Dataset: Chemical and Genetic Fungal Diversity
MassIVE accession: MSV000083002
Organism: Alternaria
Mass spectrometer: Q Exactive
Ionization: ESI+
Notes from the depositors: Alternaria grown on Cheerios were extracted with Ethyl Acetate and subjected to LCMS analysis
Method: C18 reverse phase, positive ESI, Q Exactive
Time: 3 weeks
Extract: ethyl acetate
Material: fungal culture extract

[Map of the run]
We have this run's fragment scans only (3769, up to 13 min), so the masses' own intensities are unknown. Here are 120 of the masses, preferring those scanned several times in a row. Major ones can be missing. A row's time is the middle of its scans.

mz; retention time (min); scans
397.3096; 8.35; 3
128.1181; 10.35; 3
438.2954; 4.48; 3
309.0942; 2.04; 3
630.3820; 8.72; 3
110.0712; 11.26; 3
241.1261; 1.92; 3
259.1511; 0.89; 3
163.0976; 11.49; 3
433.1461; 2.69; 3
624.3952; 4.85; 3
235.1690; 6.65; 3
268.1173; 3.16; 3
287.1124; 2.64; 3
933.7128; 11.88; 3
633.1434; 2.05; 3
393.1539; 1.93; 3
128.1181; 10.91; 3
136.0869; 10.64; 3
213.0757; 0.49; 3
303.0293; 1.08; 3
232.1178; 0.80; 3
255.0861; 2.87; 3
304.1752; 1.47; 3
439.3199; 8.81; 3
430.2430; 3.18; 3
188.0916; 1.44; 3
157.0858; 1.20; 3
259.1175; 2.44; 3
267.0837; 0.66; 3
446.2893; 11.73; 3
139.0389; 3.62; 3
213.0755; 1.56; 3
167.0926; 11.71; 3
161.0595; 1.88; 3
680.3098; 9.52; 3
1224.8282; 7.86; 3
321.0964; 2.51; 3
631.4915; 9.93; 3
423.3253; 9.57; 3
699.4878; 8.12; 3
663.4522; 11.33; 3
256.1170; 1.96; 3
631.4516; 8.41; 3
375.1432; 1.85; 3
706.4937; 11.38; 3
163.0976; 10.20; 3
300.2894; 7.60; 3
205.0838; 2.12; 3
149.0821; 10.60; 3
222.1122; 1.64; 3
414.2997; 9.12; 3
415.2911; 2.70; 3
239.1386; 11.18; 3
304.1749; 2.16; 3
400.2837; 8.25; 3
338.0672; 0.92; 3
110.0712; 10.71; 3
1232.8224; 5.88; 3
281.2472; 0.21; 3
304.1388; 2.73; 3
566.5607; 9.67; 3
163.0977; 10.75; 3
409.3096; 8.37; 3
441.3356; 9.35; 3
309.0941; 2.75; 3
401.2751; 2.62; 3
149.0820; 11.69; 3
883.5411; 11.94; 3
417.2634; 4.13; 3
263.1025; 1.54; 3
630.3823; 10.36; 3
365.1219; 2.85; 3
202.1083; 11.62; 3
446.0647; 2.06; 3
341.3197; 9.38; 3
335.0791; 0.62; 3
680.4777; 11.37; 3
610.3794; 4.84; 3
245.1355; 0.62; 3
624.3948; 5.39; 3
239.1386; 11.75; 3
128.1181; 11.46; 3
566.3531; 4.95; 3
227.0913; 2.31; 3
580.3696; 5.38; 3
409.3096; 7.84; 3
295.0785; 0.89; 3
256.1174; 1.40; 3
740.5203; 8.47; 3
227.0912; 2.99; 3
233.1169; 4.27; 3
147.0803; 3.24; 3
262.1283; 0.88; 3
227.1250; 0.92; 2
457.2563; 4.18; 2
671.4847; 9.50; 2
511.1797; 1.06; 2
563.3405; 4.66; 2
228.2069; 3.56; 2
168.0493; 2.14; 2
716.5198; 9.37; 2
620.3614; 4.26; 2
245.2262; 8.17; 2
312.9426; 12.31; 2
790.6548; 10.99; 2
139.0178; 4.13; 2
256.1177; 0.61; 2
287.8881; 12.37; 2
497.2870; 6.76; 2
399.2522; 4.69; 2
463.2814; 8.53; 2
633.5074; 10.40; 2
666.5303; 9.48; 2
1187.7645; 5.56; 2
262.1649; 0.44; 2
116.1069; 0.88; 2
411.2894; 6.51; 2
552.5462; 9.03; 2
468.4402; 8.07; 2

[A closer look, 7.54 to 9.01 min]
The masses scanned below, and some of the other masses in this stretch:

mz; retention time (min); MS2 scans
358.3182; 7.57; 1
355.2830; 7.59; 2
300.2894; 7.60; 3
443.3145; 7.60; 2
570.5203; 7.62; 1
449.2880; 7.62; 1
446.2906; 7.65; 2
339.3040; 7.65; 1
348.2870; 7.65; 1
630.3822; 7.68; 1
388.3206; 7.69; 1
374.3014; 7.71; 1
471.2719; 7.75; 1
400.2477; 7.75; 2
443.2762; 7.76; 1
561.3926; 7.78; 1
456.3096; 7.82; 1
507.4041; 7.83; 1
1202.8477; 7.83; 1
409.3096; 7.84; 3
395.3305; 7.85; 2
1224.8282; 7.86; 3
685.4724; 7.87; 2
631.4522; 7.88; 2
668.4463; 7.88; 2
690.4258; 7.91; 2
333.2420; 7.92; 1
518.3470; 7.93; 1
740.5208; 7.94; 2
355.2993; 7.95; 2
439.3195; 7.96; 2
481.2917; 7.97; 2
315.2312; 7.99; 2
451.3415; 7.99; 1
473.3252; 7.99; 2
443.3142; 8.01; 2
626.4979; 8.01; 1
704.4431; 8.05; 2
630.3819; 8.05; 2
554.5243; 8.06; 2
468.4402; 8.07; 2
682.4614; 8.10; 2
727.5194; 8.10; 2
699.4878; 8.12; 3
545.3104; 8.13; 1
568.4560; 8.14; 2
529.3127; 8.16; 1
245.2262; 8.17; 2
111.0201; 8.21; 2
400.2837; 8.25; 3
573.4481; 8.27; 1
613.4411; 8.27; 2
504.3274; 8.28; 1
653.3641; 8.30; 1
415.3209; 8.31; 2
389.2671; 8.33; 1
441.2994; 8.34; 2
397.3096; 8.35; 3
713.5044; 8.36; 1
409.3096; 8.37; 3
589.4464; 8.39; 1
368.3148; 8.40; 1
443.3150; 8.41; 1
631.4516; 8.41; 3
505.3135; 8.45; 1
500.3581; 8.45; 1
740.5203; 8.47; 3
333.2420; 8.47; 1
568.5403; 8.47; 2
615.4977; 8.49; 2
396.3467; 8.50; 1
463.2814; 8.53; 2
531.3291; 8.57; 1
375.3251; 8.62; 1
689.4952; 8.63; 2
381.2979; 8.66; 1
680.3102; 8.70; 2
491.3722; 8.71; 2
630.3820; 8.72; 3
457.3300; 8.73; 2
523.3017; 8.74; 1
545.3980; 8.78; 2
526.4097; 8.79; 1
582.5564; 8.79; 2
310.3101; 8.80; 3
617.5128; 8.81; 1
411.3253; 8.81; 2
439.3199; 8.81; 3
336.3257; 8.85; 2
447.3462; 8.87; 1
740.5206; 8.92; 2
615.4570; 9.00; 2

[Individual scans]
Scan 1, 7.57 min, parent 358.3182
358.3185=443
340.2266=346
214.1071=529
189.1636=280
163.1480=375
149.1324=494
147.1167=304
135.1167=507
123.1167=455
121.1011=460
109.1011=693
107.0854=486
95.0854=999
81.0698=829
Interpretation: Ion formula C25H41O+; adduct and structure open. The selected precursor is its M+1 isotope peak.

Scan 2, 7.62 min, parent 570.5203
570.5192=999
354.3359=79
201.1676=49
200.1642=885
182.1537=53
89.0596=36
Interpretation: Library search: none. Ranked ion formulas (unconfirmed): C33H68N3O4+, score 0.11.

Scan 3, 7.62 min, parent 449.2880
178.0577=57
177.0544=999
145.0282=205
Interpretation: C26H41O6+; most likely C26H40O6 as [M+H]+. No structure assigned. Class: Cinnamic acids and derivatives.
Ranked candidates for C26H40O6 [M+H]+: 16-feruloyloxypalmitic acid, COc1cc(C=CC(=O)OCCCCCCCCCCCCCCCC(=O)O)ccc1O (0.48); COC(=O)CCCCCCCCCCCCCCOC(=O)C=Cc1ccc(O)c(OC)c1 (in silico) (0.03); not listed (0.49)
Fragment ions: 177.0544 C10H9O3+; 145.0282 C9H5O2+

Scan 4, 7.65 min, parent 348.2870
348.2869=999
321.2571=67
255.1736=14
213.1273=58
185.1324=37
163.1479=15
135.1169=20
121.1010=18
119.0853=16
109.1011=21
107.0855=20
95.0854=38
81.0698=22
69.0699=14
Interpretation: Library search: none. No formula scored well. Low-mass fragments fit 135.1169 C10H15+, 119.0853 C9H11+, 109.1011 C8H13+, 107.0855 C8H11+, 95.0854 C7H11+, 81.0698 C6H9+, 69.0699 C5H9+.

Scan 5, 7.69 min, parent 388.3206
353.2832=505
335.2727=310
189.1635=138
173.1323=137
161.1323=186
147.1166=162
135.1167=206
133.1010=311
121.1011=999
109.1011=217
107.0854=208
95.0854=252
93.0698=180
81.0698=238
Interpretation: C25H42NO2+; most likely C25H38O2 as [M+NH4]+. No structure assigned.
Fragment ions: 353.2832 C25H37O+; 335.2727 C25H35+; 189.1635 C14H21+; 173.1323 C13H17+; 161.1323 C12H17+; 147.1166 C11H15+; 135.1167 C10H15+; 133.1010 C10H13+; 109.1011 C8H13+; 107.0854 C8H11+; 95.0854 C7H11+; 93.0698 C7H9+; 81.0698 C6H9+

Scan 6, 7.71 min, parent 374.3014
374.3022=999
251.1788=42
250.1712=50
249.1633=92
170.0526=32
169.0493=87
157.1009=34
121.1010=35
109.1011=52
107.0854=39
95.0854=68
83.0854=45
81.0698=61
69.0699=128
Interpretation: Ion formula C22H41NNaO2+; adduct and structure open. This ion alone may not settle the call.
Fragment ions: 374.3022 precursor; 157.1009 C12H13+; 109.1011 C8H13+; 107.0854 C8H11+; 95.0854 C7H11+; 83.0854 C6H11+; 81.0698 C6H9+; 69.0699 C5H9+

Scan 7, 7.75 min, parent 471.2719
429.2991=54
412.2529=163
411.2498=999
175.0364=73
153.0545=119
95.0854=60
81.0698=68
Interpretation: C26H40NaO6+; most likely C26H40O6 as [M+Na]+. No structure assigned.
Fragment ions: 411.2498 C24H36NaO4+; 175.0364 C8H8NaO3+; 153.0545 C8H9O3+; 95.0854 C7H11+; 81.0698 C6H9+

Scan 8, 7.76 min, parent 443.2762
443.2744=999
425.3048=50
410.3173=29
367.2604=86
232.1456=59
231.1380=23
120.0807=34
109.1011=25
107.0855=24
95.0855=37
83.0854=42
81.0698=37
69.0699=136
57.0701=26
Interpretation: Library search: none. No formula scored well. Low-mass fragments fit 120.0807 C8H10N+, 109.1011 C8H13+, 107.0855 C8H11+, 95.0855 C7H11+, 83.0854 C6H11+, 81.0698 C6H9+, 69.0699 C5H9+, 57.0701 C4H9+. Possible markers: 120.0807 (phenylalanine immonium).

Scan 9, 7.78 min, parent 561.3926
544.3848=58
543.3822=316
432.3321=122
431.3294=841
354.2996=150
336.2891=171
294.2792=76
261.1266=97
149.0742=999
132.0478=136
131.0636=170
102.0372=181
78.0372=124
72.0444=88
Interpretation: C29H57N2O6S+; most likely C29H56N2O6S as [M+H]+. No structure assigned. This ion alone may not settle the call.
Fragment ions: 543.3822 C29H55N2O5S+; 431.3294 C23H47N2O3S+; 354.2996 C21H40NO3+; 336.2891 C21H38NO2+; 294.2792 C19H36NO+; 149.0742 C5H13N2OS+; 132.0478 C5H10NOS+; 131.0636 C5H11N2S+; 102.0372 C4H8NS+; 78.0372 C2H8NS+; 72.0444 C3H6NO+

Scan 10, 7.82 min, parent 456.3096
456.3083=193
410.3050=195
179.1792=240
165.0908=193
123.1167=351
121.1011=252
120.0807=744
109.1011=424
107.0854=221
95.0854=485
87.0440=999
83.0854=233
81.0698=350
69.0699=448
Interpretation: Tentative composition C28H42NO4+.
Fragment ions: 456.3083 precursor; 410.3050 C27H40NO2+; 179.1792 C13H23+; 165.0908 C10H13O2+; 123.1167 C9H15+; 120.0807 C8H10N+; 109.1011 C8H13+; 107.0854 C8H11+; 95.0854 C7H11+; 87.0440 C4H7O2+; 83.0854 C6H11+; 81.0698 C6H9+; 69.0699 C5H9+

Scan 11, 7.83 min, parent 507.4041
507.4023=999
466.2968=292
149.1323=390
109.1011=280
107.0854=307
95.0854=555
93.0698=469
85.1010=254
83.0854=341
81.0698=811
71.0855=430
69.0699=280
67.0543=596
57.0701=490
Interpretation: Tentative composition C31H55O5+.
Fragment ions: 507.4023 precursor; 149.1323 C11H17+; 109.1011 C8H13+; 107.0854 C8H11+; 95.0854 C7H11+; 93.0698 C7H9+; 85.1010 C6H13+; 83.0854 C6H11+; 81.0698 C6H9+; 71.0855 C5H11+; 69.0699 C5H9+; 67.0543 C5H7+; 57.0701 C4H9+

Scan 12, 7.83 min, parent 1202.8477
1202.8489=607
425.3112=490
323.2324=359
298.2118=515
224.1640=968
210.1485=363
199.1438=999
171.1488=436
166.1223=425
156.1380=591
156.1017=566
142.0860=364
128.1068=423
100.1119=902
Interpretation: C62H112N11O12+; most likely C62H111N11O12 as [M+H]+. No structure assigned. Class: Peptidomimetics.
Fragment ions: 1202.8489 precursor; 323.2324 C18H31N2O3+; 298.2118 C15H28N3O3+; 224.1640 C13H22NO2+; 210.1485 C12H20NO2+; 199.1438 C10H19N2O2+; 171.1488 C9H19N2O+; 166.1223 C10H16NO+; 156.1380 C9H18NO+; 156.1017 C8H14NO2+; 142.0860 C7H12NO2+; 128.1068 C7H14NO+; 100.1119 C6H14N+

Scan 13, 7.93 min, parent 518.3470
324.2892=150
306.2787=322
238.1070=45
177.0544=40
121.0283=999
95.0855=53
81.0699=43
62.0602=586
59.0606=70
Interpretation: Tentative composition C30H48NO6+.
Fragment ions: 324.2892 C20H38NO2+; 306.2787 C20H36NO+; 238.1070 C12H16NO4+; 177.0544 C10H9O3+; 121.0283 C7H5O2+; 95.0855 C7H11+; 81.0699 C6H9+; 62.0602 C2H8NO+

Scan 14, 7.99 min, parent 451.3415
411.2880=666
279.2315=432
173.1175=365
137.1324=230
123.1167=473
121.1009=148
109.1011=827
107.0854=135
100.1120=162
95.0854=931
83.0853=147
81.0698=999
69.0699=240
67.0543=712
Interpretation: Ion formula C27H47O5+; adduct and structure open.
Fragment ions: 279.2315 C18H31O2+; 173.1175 C9H17O3+; 137.1324 C10H17+; 123.1167 C9H15+; 109.1011 C8H13+; 107.0854 C8H11+; 95.0854 C7H11+; 83.0853 C6H11+; 81.0698 C6H9+; 69.0699 C5H9+; 67.0543 C5H7+

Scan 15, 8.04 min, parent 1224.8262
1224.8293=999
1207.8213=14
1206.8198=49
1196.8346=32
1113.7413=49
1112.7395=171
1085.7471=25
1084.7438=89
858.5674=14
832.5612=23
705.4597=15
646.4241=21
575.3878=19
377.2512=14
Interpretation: This mass peaks at the same time as that of scan 12, and the two masses fit one molecule, C62H111N11O12, as [M+H]+ there and [M+Na]+ here. The ion is then C62H111N11NaO12+.
Ranked candidates for C62H111N11O12 [M+Na]+: CC=CCC(C)C(O)C1C(=O)NC(CC)C(=O)N(C)CC(=O)N(C)C(CC(C)C)C(=O)NC(C(C)C)C(=O)N(C)C(CC(C)C)C(=O)NC(C)C(=O)N(C)CC(=O)N(C)C(CC(C)C)C(=O)N(C)C(CC(C)C)C(=O)N(C)C(C(C)C)C(=O)N1C (0.08); CC=CCC(C)C(O)C1C(=O)NC(CC)C(=O)N(C)CC(=O)N(C)C(C)C(=O)NC(C(C)C)C(=O)N(C)C(CC(C)C)C(=O)NC(CC(C)C)C(=O)NC(C)C(=O)N(C)C(CC(C)C)C(=O)N(C)C(CC(C)C)C(=O)N(C)C(C(C)C)C(=O)N1C (0.05); CC=CCC(C)C(O)C1C(=O)NC(CC)C(=O)N(C)CC(=O)N(C)C(C(C)CC)C(=O)NC(C(C)C)C(=O)N(C)C(CC(C)C)C(=O)NC(C)C(=O)NC(C)C(=O)N(C)C(CC(C)C)C(=O)N(C)C(CC(C)C)C(=O)N(C)C(C(C)C)C(=O)N1C (0.05); CC=CCC(C)C(O)C1C(=O)NC(CC)C(=O)N(C)CC(=O)N(CC)C(C(C)C)C(=O)NC(C(C)C)C(=O)N(C)C(CC(C)C)C(=O)NC(C)C(=O)NC(C)C(=O)N(C)C(CC(C)C)C(=O)N(C)C(CC(C)C)C(=O)N(C)C(C(C)C)C(=O)N1C (0.05); not listed (0.77)
Fragment ions: 1224.8293 precursor; 1206.8198 C62H109N11NaO11+; 1196.8346 C61H111N11NaO11+; 1084.7438 C54H99N11NaO10+

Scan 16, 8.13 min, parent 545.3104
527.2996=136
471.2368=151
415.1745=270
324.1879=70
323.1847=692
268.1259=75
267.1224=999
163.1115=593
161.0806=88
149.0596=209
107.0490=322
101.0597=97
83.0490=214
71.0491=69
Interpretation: Ion formula C31H45O8+; adduct and structure open. Class: Benzene and substituted derivatives.
Fragment ions: 527.2996 C31H43O7+; 471.2368 C27H35O7+; 415.1745 C23H27O7+; 323.1847 C18H27O5+; 267.1224 C14H19O5+; 163.1115 C11H15O+; 161.0806 C7H13O4+; 149.0596 C9H9O2+; 107.0490 C7H7O+; 101.0597 C5H9O2+; 83.0490 C5H7O+; 71.0491 C4H7O+

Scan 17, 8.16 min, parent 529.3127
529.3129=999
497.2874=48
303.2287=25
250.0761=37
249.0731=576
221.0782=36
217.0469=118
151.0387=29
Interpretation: C29H46NaO7+; most likely C29H46O7 as [M+Na]+. No structure assigned.
Fragment ions: 529.3129 precursor; 497.2874 C28H42NaO6+; 303.2287 C18H32NaO2+; 249.0731 C11H14NaO5+; 221.0782 C10H14NaO4+; 217.0469 C10H10NaO4+; 151.0387 C8H7O3+

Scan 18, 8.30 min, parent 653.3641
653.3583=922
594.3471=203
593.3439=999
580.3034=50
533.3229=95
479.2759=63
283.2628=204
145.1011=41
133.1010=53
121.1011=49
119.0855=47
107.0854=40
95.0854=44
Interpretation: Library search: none. Ranked ion formulas (unconfirmed): C33H53N2O11+, score 0.17. Precursor loses C2H4O2 to 593.3439. Low-mass fragments fit 133.1010 C10H13+.

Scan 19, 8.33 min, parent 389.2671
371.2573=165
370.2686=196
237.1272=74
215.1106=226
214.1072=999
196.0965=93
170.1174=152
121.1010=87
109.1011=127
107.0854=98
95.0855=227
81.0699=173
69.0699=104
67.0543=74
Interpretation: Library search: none. No formula scored well. Precursor loses H2O to 371.2573. Low-mass fragments fit 170.1174 C9H16NO2+, 109.1011 C8H13+, 107.0854 C8H11+, 95.0855 C7H11+, 81.0699 C6H9+, 69.0699 C5H9+, 67.0543 C5H7+.

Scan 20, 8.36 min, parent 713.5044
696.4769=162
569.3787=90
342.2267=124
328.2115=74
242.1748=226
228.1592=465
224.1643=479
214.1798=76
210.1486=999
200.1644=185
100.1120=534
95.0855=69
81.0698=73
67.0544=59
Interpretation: C37H69N4O9+; most likely C37H65N3O9 as [M+NH4]+. No structure assigned. Class: Peptidomimetics.
Ranked candidates for C37H65N3O9 [M+NH4]+: CCC(C)C1C(=O)OC(C(C)C)C(=O)N(C)C(C(C)CC)C(=O)OC(C(C)C)C(=O)N(C)C(C(C)CC)C(=O)OC(CC(C)C)C(=O)N1C (in silico) (0.06); CCC(C)C1OC(=O)C(C(C)C)N(C)C(=O)C(C(C)CC)OC(=O)C(C(C)C)N(C)C(=O)C(C(C)CC)OC(=O)C(CC(C)C)N(C)C1=O (0.05); CCC(C)C1OC(=O)C(C(C)CC)N(C)C(=O)C(C(C)C)OC(=O)C(C(C)CC)N(C)C(=O)C(C(C)C)OC(=O)C(C(C)CC)N(C)C1=O (in silico) (0.03); not listed (0.86)
Fragment ions: 696.4769 C37H66N3O9+; 569.3787 C30H53N2O8+; 342.2267 C18H32NO5+; 328.2115 C17H30NO5+; 242.1748 C13H24NO3+; 228.1592 C12H22NO3+; 224.1643 C13H22NO2+; 214.1798 C12H24NO2+; 210.1486 C12H20NO2+; 200.1644 C11H22NO2+; 100.1120 C6H14N+; 95.0855 C7H11+; 81.0698 C6H9+; 67.0544 C5H7+

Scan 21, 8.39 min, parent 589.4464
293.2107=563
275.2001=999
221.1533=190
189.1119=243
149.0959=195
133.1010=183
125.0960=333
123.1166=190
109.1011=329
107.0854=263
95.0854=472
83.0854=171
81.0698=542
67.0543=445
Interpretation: Ion formula C36H61O6+; adduct and structure open.
Fragment ions: 293.2107 C18H29O3+; 275.2001 C18H27O2+; 221.1533 C14H21O2+; 189.1119 C9H17O4+; 149.0959 C10H13O+; 133.1010 C10H13+; 125.0960 C8H13O+; 123.1166 C9H15+; 109.1011 C8H13+; 107.0854 C8H11+; 95.0854 C7H11+; 83.0854 C6H11+; 81.0698 C6H9+; 67.0543 C5H7+

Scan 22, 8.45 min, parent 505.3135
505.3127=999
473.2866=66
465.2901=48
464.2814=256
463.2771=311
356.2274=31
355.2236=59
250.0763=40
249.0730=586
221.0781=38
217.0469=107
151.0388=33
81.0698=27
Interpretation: C27H46NaO7+; most likely C27H46O7 as [M+Na]+. No structure assigned.
Fragment ions: 505.3127 precursor; 473.2866 C26H42NaO6+; 355.2236 C21H32NaO3+; 249.0730 C11H14NaO5+; 221.0781 C10H14NaO4+; 217.0469 C10H10NaO4+; 151.0388 C8H7O3+; 81.0698 C6H9+

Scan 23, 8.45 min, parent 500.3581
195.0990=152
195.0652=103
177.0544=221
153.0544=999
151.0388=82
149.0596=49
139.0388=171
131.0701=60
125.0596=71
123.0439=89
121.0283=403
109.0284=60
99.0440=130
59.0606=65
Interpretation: Comes out with scan 22, and the two masses fit one molecule, C27H46O7, as [M+Na]+ there and [M+NH4]+ here. That would make the ion C27H50NO7+.
Fragment ions: 195.0652 C10H11O4+; 177.0544 C10H9O3+; 153.0544 C8H9O3+; 151.0388 C8H7O3+; 149.0596 C9H9O2+; 139.0388 C7H7O3+; 131.0701 C6H11O3+; 125.0596 C7H9O2+; 123.0439 C7H7O2+; 121.0283 C7H5O2+; 109.0284 C6H5O2+; 99.0440 C5H7O2+

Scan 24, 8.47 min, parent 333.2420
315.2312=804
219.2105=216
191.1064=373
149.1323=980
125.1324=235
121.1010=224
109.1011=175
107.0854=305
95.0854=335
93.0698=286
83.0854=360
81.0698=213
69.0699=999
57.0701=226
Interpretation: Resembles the [M+H-H2O]+ spectrum of FA 20:3 (m/z 289.2526); the precursor differs by +CO2. 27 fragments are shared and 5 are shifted. Ion formula C21H33O3+. Treat the relationship as a lead only.
Fragment ions: 315.2312 C21H31O2+; 191.1064 C12H15O2+; 149.1323 C11H17+; 109.1011 C8H13+; 107.0854 C8H11+; 95.0854 C7H11+; 93.0698 C7H9+; 83.0854 C6H11+; 81.0698 C6H9+; 69.0699 C5H9+; 57.0701 C4H9+

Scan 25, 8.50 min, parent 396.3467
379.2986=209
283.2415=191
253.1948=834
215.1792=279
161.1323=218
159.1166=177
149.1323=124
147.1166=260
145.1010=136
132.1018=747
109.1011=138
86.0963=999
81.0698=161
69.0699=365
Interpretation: C24H46NO3+; most likely C24H45NO3 as [M+H]+. No structure assigned. Class: Carboxylic acids and derivatives.
Fragment ions: 283.2415 C21H31+; 215.1792 C16H23+; 161.1323 C12H17+; 159.1166 C12H15+; 149.1323 C11H17+; 147.1166 C11H15+; 145.1010 C11H13+; 132.1018 C6H14NO2+; 109.1011 C8H13+; 86.0963 C5H12N+; 81.0698 C6H9+; 69.0699 C5H9+

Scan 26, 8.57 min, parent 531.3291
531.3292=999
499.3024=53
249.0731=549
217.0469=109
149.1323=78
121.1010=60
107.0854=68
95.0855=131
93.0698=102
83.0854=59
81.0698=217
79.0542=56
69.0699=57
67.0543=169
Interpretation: C29H48NaO7+; most likely C29H48O7 as [M+Na]+. No structure assigned.
Fragment ions: 531.3292 precursor; 499.3024 C28H44NaO6+; 249.0731 C11H14NaO5+; 217.0469 C10H10NaO4+; 149.1323 C11H17+; 107.0854 C8H11+; 95.0855 C7H11+; 93.0698 C7H9+; 83.0854 C6H11+; 81.0698 C6H9+; 79.0542 C6H7+; 69.0699 C5H9+; 67.0543 C5H7+

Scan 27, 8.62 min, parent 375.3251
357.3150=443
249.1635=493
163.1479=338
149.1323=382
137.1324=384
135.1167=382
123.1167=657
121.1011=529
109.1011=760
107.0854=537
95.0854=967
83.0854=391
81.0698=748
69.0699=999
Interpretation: Ion formula C25H43O2+; adduct and structure open. Class: Prenol lipids.
Fragment ions: 357.3150 C25H41O+; 163.1479 C12H19+; 149.1323 C11H17+; 137.1324 C10H17+; 135.1167 C10H15+; 123.1167 C9H15+; 109.1011 C8H13+; 107.0854 C8H11+; 95.0854 C7H11+; 83.0854 C6H11+; 81.0698 C6H9+; 69.0699 C5H9+

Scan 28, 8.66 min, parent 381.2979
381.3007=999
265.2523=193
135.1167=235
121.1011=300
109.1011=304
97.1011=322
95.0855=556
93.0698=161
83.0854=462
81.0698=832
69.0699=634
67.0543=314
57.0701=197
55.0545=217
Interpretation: Ion formula C23H41O4+; adduct and structure open. Class: Glycerolipids.
Fragment ions: 381.3007 precursor; 265.2523 C18H33O+; 135.1167 C10H15+; 109.1011 C8H13+; 97.1011 C7H13+; 95.0855 C7H11+; 93.0698 C7H9+; 83.0854 C6H11+; 81.0698 C6H9+; 69.0699 C5H9+; 67.0543 C5H7+; 57.0701 C4H9+; 55.0545 C4H7+

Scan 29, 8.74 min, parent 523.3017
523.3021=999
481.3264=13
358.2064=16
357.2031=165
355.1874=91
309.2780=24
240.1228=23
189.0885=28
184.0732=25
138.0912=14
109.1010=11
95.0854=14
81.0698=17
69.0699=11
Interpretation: C30H44NaO6+; most likely C30H44O6 as [M+Na]+. No structure assigned.
Fragment ions: 523.3021 precursor; 357.2031 C20H30NaO4+; 355.1874 C20H28NaO4+; 309.2780 C20H37O2+; 189.0885 C10H14NaO2+; 109.1010 C8H13+; 95.0854 C7H11+; 81.0698 C6H9+; 69.0699 C5H9+

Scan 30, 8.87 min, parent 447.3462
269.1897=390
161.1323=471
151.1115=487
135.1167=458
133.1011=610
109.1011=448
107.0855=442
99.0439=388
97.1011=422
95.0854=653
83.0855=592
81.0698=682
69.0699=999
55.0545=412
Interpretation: Tentative composition C28H47O4+. This ion alone may not settle the call.
Fragment ions: 161.1323 C12H17+; 151.1115 C10H15O+; 135.1167 C10H15+; 133.1011 C10H13+; 109.1011 C8H13+; 107.0855 C8H11+; 99.0439 C5H7O2+; 97.1011 C7H13+; 95.0854 C7H11+; 83.0855 C6H11+; 81.0698 C6H9+; 69.0699 C5H9+; 55.0545 C4H7+

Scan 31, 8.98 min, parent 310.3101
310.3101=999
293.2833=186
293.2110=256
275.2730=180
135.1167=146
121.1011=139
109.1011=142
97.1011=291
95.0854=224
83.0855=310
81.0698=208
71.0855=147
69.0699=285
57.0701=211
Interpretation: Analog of FA 18:1 amide; mass difference +28.0313, +C2H4. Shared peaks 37, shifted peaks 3. So [M+H]+ of C20H39NO. Likely change: C2H4 more (chain two carbons longer, or two methyls).
Fragment ions: 310.3101 precursor; 293.2833 C20H37O+; 275.2730 C20H35+; 135.1167 C10H15+; 109.1011 C8H13+; 97.1011 C7H13+; 95.0854 C7H11+; 83.0855 C6H11+; 81.0698 C6H9+; 71.0855 C5H11+; 69.0699 C5H9+; 57.0701 C4H9+

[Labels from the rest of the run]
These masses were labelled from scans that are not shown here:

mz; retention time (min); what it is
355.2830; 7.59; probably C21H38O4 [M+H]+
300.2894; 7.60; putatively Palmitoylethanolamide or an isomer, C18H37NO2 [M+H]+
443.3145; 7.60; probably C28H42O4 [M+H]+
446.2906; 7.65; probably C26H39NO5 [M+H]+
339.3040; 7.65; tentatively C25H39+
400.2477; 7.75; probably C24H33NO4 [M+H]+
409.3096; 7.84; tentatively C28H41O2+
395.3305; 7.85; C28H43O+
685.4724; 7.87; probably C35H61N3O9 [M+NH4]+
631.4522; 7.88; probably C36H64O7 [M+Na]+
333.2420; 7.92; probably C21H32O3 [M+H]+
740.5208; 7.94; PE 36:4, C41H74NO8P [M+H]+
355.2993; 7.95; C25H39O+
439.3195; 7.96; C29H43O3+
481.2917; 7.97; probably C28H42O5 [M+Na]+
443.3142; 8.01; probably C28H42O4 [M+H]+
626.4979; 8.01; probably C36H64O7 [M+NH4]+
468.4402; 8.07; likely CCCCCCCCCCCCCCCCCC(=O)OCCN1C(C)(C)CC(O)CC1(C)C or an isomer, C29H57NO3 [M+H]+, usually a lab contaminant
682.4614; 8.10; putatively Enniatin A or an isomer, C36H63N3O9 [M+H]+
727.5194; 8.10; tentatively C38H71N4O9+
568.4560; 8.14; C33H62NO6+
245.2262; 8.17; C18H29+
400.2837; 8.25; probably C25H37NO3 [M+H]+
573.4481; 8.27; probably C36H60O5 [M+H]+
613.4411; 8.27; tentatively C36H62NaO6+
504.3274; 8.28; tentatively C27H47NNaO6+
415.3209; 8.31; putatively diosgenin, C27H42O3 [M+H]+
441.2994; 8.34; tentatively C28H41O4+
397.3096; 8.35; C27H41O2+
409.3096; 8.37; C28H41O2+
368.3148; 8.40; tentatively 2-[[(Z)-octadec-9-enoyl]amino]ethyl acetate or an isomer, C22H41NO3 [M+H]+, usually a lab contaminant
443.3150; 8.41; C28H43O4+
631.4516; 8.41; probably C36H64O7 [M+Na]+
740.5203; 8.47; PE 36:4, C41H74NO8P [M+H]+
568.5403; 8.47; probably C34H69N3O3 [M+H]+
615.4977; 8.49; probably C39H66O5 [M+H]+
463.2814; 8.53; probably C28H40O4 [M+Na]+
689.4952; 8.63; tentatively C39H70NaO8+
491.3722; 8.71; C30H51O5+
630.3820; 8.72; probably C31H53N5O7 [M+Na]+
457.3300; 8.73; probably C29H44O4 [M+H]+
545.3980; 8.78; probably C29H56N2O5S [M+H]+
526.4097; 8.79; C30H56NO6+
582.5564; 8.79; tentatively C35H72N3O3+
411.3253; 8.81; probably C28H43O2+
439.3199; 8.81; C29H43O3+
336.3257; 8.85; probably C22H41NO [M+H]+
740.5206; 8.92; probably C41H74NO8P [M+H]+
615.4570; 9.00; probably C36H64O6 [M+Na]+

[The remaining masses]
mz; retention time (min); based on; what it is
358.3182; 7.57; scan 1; perhaps an isotope peak of C25H41O+
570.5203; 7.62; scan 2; no label
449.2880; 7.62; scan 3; probably C26H40O6 [M+H]+
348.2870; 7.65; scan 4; no label
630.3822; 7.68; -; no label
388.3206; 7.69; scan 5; probably C25H38O2 [M+NH4]+
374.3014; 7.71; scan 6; probably C22H41NNaO2+
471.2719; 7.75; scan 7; probably C26H40O6 [M+Na]+
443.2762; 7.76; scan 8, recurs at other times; no label (perhaps background, or a peak's tail)
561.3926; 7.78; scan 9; probably C29H56N2O6S [M+H]+
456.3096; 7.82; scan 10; tentatively C28H42NO4+
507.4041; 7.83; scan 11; tentatively C31H55O5+
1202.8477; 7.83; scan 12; probably C62H111N11O12 [M+H]+
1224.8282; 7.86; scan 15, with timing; probably [M+Na]+ of the molecule that gives 1202.8477 (C62H111N11O12)
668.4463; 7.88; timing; probably [M+H]+ of the molecule that gives 685.4724 (C35H61N3O9)
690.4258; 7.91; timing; probably [M+Na]+ of the molecule that gives 685.4724 (C35H61N3O9)
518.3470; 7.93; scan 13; tentatively C30H48NO6+
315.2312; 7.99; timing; probably [M+H-H2O]+ of the molecule that gives 333.2420 (C21H32O3)
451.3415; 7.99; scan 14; C27H47O5+
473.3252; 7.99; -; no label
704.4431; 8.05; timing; probably [M+Na]+ of the molecule that gives 682.4614 (putatively Enniatin A or an isomer)
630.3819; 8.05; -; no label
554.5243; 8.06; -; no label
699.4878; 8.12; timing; probably [M+NH4]+ of the molecule that gives 682.4614 (putatively Enniatin A or an isomer)
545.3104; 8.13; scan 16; C31H45O8+
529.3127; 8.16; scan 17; probably C29H46O7 [M+Na]+
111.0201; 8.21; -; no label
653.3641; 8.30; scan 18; no label
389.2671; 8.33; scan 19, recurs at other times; no label (perhaps background, or a peak's tail)
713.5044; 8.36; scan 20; probably C37H65N3O9 [M+NH4]+
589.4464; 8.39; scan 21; C36H61O6+
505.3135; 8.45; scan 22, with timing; probably [M+Na]+ of the molecule that gives 500.3581 (C27H46O7)
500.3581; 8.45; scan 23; probably C27H46O7 [M+NH4]+
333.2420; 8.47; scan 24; C21H33O3+
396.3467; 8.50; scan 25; probably C24H45NO3 [M+H]+
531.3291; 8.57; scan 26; probably C29H48O7 [M+Na]+
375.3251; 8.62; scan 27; C25H43O2+
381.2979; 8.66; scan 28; C23H41O4+
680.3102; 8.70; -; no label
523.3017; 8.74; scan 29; probably C30H44O6 [M+Na]+
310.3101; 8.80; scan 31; probably C20H39NO [M+H]+
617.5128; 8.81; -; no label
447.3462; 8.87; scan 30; tentatively C28H47O4+

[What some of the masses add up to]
- At 7.83 min, 2 masses probably come from one molecule, C62H111N11O12: 1202.8477 [M+H]+ and 1224.8282 [M+Na]+.
- At 7.87 min, 3 masses probably come from one molecule, C35H61N3O9: 685.4724 [M+NH4]+, 668.4463 [M+H]+ and 690.4258 [M+Na]+.
- At 7.92 min, 2 masses probably come from one molecule, C21H32O3: 333.2420 [M+H]+ and 315.2312 [M+H-H2O]+.
- At 8.10 min, 3 masses probably come from one molecule, putatively Enniatin A or an isomer (C36H63N3O9): 682.4614 [M+H]+, 704.4431 [M+Na]+ and 699.4878 [M+NH4]+.
- At 8.45 min, 2 masses probably come from one molecule, C27H46O7: 500.3581 [M+NH4]+ and 505.3135 [M+Na]+.